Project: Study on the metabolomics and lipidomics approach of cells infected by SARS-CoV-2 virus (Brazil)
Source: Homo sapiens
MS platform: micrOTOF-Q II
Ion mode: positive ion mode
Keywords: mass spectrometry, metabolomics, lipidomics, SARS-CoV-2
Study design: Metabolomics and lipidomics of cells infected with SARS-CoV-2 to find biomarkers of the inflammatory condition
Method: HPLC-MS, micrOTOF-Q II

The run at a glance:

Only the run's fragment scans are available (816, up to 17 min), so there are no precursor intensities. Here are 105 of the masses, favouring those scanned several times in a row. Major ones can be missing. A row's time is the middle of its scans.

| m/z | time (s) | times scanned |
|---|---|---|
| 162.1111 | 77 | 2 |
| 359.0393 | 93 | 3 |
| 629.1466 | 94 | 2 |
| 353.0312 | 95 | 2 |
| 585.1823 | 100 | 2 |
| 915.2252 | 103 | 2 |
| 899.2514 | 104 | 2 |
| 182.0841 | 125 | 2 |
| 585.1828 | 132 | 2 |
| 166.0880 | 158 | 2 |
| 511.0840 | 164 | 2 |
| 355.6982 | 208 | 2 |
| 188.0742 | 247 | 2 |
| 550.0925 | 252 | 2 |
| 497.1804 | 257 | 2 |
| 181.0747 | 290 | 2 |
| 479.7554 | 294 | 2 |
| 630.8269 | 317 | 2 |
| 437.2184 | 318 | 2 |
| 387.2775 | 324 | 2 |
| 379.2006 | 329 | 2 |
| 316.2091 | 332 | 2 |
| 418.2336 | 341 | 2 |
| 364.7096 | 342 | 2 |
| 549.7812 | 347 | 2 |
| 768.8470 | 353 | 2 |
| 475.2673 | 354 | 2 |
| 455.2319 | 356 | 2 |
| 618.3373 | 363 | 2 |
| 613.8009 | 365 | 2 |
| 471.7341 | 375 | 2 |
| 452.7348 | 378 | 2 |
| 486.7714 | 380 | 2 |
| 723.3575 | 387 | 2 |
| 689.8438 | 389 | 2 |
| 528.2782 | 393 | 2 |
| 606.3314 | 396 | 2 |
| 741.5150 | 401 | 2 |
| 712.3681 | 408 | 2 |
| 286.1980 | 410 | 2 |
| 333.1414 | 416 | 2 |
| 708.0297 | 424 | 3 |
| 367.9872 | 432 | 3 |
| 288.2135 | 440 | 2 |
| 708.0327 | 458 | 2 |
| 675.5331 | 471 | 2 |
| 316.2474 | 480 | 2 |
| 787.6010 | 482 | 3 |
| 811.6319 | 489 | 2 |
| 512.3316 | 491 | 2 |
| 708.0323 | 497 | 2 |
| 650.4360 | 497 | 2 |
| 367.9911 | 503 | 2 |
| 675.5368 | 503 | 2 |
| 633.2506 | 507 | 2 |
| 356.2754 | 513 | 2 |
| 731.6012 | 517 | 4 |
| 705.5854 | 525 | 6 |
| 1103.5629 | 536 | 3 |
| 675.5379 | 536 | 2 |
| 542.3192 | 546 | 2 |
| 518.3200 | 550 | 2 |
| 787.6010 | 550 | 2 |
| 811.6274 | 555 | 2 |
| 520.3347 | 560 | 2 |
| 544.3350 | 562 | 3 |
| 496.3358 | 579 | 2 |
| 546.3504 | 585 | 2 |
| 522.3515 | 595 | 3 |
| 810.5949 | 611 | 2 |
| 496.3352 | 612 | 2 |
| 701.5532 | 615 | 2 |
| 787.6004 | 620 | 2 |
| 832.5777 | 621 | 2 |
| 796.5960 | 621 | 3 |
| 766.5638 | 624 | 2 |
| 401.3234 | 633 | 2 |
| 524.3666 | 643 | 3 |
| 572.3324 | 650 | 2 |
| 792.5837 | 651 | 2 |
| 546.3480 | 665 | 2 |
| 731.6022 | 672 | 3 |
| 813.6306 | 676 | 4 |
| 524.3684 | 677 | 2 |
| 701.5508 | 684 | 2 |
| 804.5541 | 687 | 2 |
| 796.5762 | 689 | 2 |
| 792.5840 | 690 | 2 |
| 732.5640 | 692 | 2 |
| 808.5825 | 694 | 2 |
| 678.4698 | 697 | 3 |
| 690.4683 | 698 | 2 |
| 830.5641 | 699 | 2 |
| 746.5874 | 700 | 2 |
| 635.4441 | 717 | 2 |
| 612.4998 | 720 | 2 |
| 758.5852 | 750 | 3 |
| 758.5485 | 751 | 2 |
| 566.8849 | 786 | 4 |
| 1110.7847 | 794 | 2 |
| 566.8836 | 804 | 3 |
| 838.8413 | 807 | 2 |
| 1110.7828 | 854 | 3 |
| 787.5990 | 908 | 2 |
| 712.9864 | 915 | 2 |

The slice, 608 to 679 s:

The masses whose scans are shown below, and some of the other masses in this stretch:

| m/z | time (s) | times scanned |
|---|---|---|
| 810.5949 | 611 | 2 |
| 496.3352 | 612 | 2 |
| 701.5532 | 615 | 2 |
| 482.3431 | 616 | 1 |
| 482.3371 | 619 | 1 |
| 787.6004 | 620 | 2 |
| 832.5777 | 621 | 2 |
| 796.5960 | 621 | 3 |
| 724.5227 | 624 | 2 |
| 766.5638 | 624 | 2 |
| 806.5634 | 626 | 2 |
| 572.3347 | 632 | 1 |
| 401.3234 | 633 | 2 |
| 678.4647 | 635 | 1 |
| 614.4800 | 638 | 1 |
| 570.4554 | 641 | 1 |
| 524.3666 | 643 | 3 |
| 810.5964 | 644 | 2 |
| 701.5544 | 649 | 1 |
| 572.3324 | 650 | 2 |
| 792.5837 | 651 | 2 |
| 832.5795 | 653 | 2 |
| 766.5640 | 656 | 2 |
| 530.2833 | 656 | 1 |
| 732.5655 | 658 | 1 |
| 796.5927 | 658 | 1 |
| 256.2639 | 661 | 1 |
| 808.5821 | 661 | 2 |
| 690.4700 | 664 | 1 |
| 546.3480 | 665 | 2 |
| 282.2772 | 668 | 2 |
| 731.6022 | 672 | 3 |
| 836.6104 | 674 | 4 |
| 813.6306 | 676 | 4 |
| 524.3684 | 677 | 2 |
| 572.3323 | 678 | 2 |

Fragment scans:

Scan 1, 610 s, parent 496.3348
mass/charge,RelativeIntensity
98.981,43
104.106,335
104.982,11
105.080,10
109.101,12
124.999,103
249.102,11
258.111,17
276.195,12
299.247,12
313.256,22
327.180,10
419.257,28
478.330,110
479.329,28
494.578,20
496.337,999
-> The ion is C24H51NO7P+. Confidence 0.98. Likely class: Glycerophospholipids.
Peaks: 104.106 = C5H14NO+; 124.999 = C2H6O4P+; 478.330 = C24H49NO6P+ loss of H2O; 496.337 = C24H51NO7P+ precursor

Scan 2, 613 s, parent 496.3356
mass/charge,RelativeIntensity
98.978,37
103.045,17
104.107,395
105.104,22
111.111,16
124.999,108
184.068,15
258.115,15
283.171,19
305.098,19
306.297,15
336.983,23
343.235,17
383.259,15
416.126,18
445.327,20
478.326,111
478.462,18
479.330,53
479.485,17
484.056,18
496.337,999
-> The ion is C24H51NO7P+. Confidence 0.98.
Peaks: 104.107 = C5H14NO+; 124.999 = C2H6O4P+; 478.326 = C24H49NO6P+ loss of H2O; 496.337 = C24H51NO7P+ precursor

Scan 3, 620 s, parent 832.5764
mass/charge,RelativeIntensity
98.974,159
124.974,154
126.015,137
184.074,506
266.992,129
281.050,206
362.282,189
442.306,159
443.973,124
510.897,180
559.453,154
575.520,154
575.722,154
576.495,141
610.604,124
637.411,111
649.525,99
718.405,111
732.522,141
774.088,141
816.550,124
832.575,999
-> The ion is C46H84NNaO8P+. This ion alone may not settle the call.

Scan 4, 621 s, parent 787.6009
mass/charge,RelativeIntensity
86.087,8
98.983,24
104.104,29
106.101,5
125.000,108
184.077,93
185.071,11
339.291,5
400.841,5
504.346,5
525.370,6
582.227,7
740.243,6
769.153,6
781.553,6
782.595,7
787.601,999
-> Best ion formula, uncertain: C44H85NO8P+. The selected precursor is its M+1 isotope peak. Confidence 0.71.

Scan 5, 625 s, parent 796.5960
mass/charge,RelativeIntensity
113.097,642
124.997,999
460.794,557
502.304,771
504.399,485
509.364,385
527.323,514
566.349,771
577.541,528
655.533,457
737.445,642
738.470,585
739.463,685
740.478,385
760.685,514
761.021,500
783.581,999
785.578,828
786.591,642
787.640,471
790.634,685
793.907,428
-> Low-mass fragments fit 113.097 C7H13O+. Formula: undetermined. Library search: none.

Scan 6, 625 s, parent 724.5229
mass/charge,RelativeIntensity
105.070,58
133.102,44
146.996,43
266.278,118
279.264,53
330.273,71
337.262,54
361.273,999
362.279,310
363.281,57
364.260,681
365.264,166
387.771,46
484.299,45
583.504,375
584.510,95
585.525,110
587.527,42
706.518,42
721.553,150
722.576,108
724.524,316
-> C41H75NO7P+; most likely C41H74NO7P as [M+H]+. No structure assigned. Confidence 0.93. Likely class: Glycerophospholipids.
Peaks: 105.070 = C8H9+; 133.102 = C10H13+; 361.273 = C23H37O3+; 583.504 = C39H67O3+; 584.510 = C35H71NO3P+; 585.525 = C39H69O3+; 706.518 = C41H73NO6P+ loss of H2O; 724.524 = C41H75NO7P+ precursor

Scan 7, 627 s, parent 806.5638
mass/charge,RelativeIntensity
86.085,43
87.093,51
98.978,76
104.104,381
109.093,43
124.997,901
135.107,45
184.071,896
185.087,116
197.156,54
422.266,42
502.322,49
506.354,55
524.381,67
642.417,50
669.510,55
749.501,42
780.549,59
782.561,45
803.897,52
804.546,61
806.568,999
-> Fragments are those of a phosphatidylcholine. Mass fits PC 38:6, C46H80NO8P, as [M+H]+.
Peaks: 184.071 = C5H15NO4P+; 780.549 = C44H79NO8P+ loss of C2H2; 806.568 = C46H81NO8P+ precursor

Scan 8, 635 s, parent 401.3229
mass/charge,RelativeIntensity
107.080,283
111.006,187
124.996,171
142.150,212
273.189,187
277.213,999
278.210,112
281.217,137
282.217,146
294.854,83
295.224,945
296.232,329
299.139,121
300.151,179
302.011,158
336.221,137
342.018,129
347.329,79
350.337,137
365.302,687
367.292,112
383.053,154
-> Neutral losses: 2 H2O to 365.302. Low-mass fragments fit 107.080 C3H11N2O2+. Formula: undetermined. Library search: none.

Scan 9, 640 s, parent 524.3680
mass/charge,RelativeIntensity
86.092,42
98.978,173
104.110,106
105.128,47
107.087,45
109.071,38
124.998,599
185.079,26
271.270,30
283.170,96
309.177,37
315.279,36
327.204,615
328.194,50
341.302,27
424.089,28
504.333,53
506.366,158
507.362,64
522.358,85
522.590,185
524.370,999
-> The ion is C26H55NO7P+.

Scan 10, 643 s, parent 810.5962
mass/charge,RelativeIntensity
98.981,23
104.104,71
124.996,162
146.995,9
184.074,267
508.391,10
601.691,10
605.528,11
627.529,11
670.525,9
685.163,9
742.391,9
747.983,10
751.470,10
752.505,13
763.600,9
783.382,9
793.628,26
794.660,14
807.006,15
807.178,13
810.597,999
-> [M+H]+ of PC 38:4, C46H84NO8P (rule-based lipid annotation).
Peaks: 627.529 = C41H71O4+; 810.597 = C46H85NO8P+ precursor

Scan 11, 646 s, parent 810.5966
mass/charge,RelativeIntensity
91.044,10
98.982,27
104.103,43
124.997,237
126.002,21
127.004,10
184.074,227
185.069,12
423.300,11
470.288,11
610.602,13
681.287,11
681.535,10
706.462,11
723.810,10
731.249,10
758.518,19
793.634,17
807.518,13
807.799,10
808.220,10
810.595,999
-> Best ion formula, uncertain: C46H85NO8P+. This scan alone may not settle the call.

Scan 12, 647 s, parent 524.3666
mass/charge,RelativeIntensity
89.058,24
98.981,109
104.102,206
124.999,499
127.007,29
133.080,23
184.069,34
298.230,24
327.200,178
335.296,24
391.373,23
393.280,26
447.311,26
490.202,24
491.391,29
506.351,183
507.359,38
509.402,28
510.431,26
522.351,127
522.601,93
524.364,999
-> The ion is C26H55NO7P+.

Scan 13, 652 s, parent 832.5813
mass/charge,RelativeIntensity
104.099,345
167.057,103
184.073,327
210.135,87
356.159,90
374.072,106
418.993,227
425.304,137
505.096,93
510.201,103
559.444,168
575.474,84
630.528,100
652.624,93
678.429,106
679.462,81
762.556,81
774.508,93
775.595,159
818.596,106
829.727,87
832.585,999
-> phosphatidylcholine; PC 40:7; C48H82NO8P; [M+H]+. Only the total of carbons and double bonds is known.
Peaks: 167.057 = C8H9NO3+•; 184.073 = C5H15NO4P+; 356.159 = C17H27NO5P+; 679.462 = C39H68O7P+; 774.508 = C44H73NO8P+ loss of C4H10; 832.585 = C48H83NO8P+ precursor

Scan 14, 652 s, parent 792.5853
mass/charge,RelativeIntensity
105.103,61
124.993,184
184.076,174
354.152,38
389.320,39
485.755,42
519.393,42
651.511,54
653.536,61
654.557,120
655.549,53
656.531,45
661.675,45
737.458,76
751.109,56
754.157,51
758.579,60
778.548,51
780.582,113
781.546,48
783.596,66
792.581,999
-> Low-mass fragments fit 105.103 C4H13N2O+. Formula: undetermined. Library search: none.

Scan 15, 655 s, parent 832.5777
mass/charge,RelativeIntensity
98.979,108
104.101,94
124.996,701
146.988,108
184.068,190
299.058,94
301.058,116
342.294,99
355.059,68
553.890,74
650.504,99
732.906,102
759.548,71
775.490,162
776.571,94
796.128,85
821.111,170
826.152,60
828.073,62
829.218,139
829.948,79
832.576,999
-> Best ion formula, uncertain: C48H83NO8P+.

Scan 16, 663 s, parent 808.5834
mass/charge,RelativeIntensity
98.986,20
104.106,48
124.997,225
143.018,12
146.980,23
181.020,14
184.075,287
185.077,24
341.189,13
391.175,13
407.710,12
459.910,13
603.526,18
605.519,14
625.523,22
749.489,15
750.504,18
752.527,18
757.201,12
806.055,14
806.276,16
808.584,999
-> Likely the lipid PC 38:5 (C46H82NO8P, [M+H]+). Confidence 0.75.
Peaks: 104.106 = C5H14NO+; 184.075 = C12H10NO+; 341.189 = C25H25O+; 750.504 = C42H73NO8P+ loss of C4H10; 808.584 = C46H83NO8P+ precursor

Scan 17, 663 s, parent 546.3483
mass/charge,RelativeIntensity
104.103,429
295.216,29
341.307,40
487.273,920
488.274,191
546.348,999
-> Likely the lipid LPC 18:0 (C26H54NO7P, [M+Na]+). This scan alone may not settle the call. Confidence 0.81.
Peaks: 487.273 = C23H45NaO7P+ loss of C3H9N; 546.348 = C26H54NNaO7P+ precursor

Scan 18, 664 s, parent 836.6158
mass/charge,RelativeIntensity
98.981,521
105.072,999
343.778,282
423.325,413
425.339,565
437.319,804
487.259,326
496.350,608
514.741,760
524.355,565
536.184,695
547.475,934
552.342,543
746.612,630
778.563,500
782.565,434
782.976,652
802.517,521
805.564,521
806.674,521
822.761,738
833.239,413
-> Best ion formula, uncertain: C48H87NO8P+. This scan alone may not settle the call.

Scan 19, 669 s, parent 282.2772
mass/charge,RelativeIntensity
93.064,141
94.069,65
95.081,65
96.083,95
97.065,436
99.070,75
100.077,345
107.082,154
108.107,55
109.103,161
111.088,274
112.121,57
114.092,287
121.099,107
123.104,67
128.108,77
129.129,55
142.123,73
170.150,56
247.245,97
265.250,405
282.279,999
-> Likely the lipid FA 18:1 amide (C18H35NO, [M+H]+).

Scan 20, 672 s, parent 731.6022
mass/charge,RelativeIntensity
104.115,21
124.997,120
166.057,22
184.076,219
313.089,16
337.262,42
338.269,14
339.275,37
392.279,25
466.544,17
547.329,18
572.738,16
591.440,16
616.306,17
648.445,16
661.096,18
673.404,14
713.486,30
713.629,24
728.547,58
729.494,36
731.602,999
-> The ion is C41H84N2O6P+. Confidence 0.97.
Peaks: 124.997 = C4HN2O3+; 731.602 = C41H84N2O6P+ precursor

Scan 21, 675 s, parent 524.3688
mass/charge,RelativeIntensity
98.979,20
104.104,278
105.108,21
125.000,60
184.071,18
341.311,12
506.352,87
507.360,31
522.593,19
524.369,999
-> The ion is C26H55NO7P+.

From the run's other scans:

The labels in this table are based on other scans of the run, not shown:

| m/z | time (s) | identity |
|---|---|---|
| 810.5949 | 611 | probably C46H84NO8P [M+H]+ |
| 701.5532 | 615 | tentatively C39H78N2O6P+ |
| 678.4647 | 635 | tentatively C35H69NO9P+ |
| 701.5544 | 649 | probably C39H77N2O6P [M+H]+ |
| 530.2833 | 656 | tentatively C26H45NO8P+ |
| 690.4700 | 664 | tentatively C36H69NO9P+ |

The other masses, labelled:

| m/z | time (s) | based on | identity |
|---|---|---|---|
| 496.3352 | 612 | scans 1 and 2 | C24H51NO7P+ |
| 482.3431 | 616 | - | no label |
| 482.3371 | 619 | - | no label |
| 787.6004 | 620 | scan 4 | perhaps an isotope peak of C44H85NO8P+ |
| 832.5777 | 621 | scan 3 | probably C46H84NNaO8P+ |
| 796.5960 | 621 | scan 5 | no label |
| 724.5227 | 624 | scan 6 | probably C41H74NO7P [M+H]+ |
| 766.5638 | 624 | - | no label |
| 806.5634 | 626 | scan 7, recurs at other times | PC 38:6, C46H80NO8P [M+H]+ (perhaps background, or a peak's tail) |
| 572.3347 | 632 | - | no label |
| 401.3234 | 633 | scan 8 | no label |
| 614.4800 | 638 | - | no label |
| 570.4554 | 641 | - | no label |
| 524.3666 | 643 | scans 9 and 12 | probably C26H55NO7P+ |
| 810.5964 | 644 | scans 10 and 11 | PC 38:4, C46H84NO8P [M+H]+ |
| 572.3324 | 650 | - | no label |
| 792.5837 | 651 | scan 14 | no label |
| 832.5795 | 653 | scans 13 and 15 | PC 40:7, C48H82NO8P [M+H]+ |
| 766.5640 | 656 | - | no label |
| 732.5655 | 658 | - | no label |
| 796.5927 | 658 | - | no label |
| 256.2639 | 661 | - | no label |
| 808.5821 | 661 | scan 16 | likely PC 38:5, C46H82NO8P [M+H]+ |
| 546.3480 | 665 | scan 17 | likely LPC 18:0, C26H54NO7P [M+Na]+ |
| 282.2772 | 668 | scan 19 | likely FA 18:1 amide, C18H35NO [M+H]+, usually a lab contaminant |
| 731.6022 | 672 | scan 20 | C41H84N2O6P+ |
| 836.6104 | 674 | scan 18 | tentatively C48H87NO8P+ |
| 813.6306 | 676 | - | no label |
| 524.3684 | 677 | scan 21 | probably C26H55NO7P+ |
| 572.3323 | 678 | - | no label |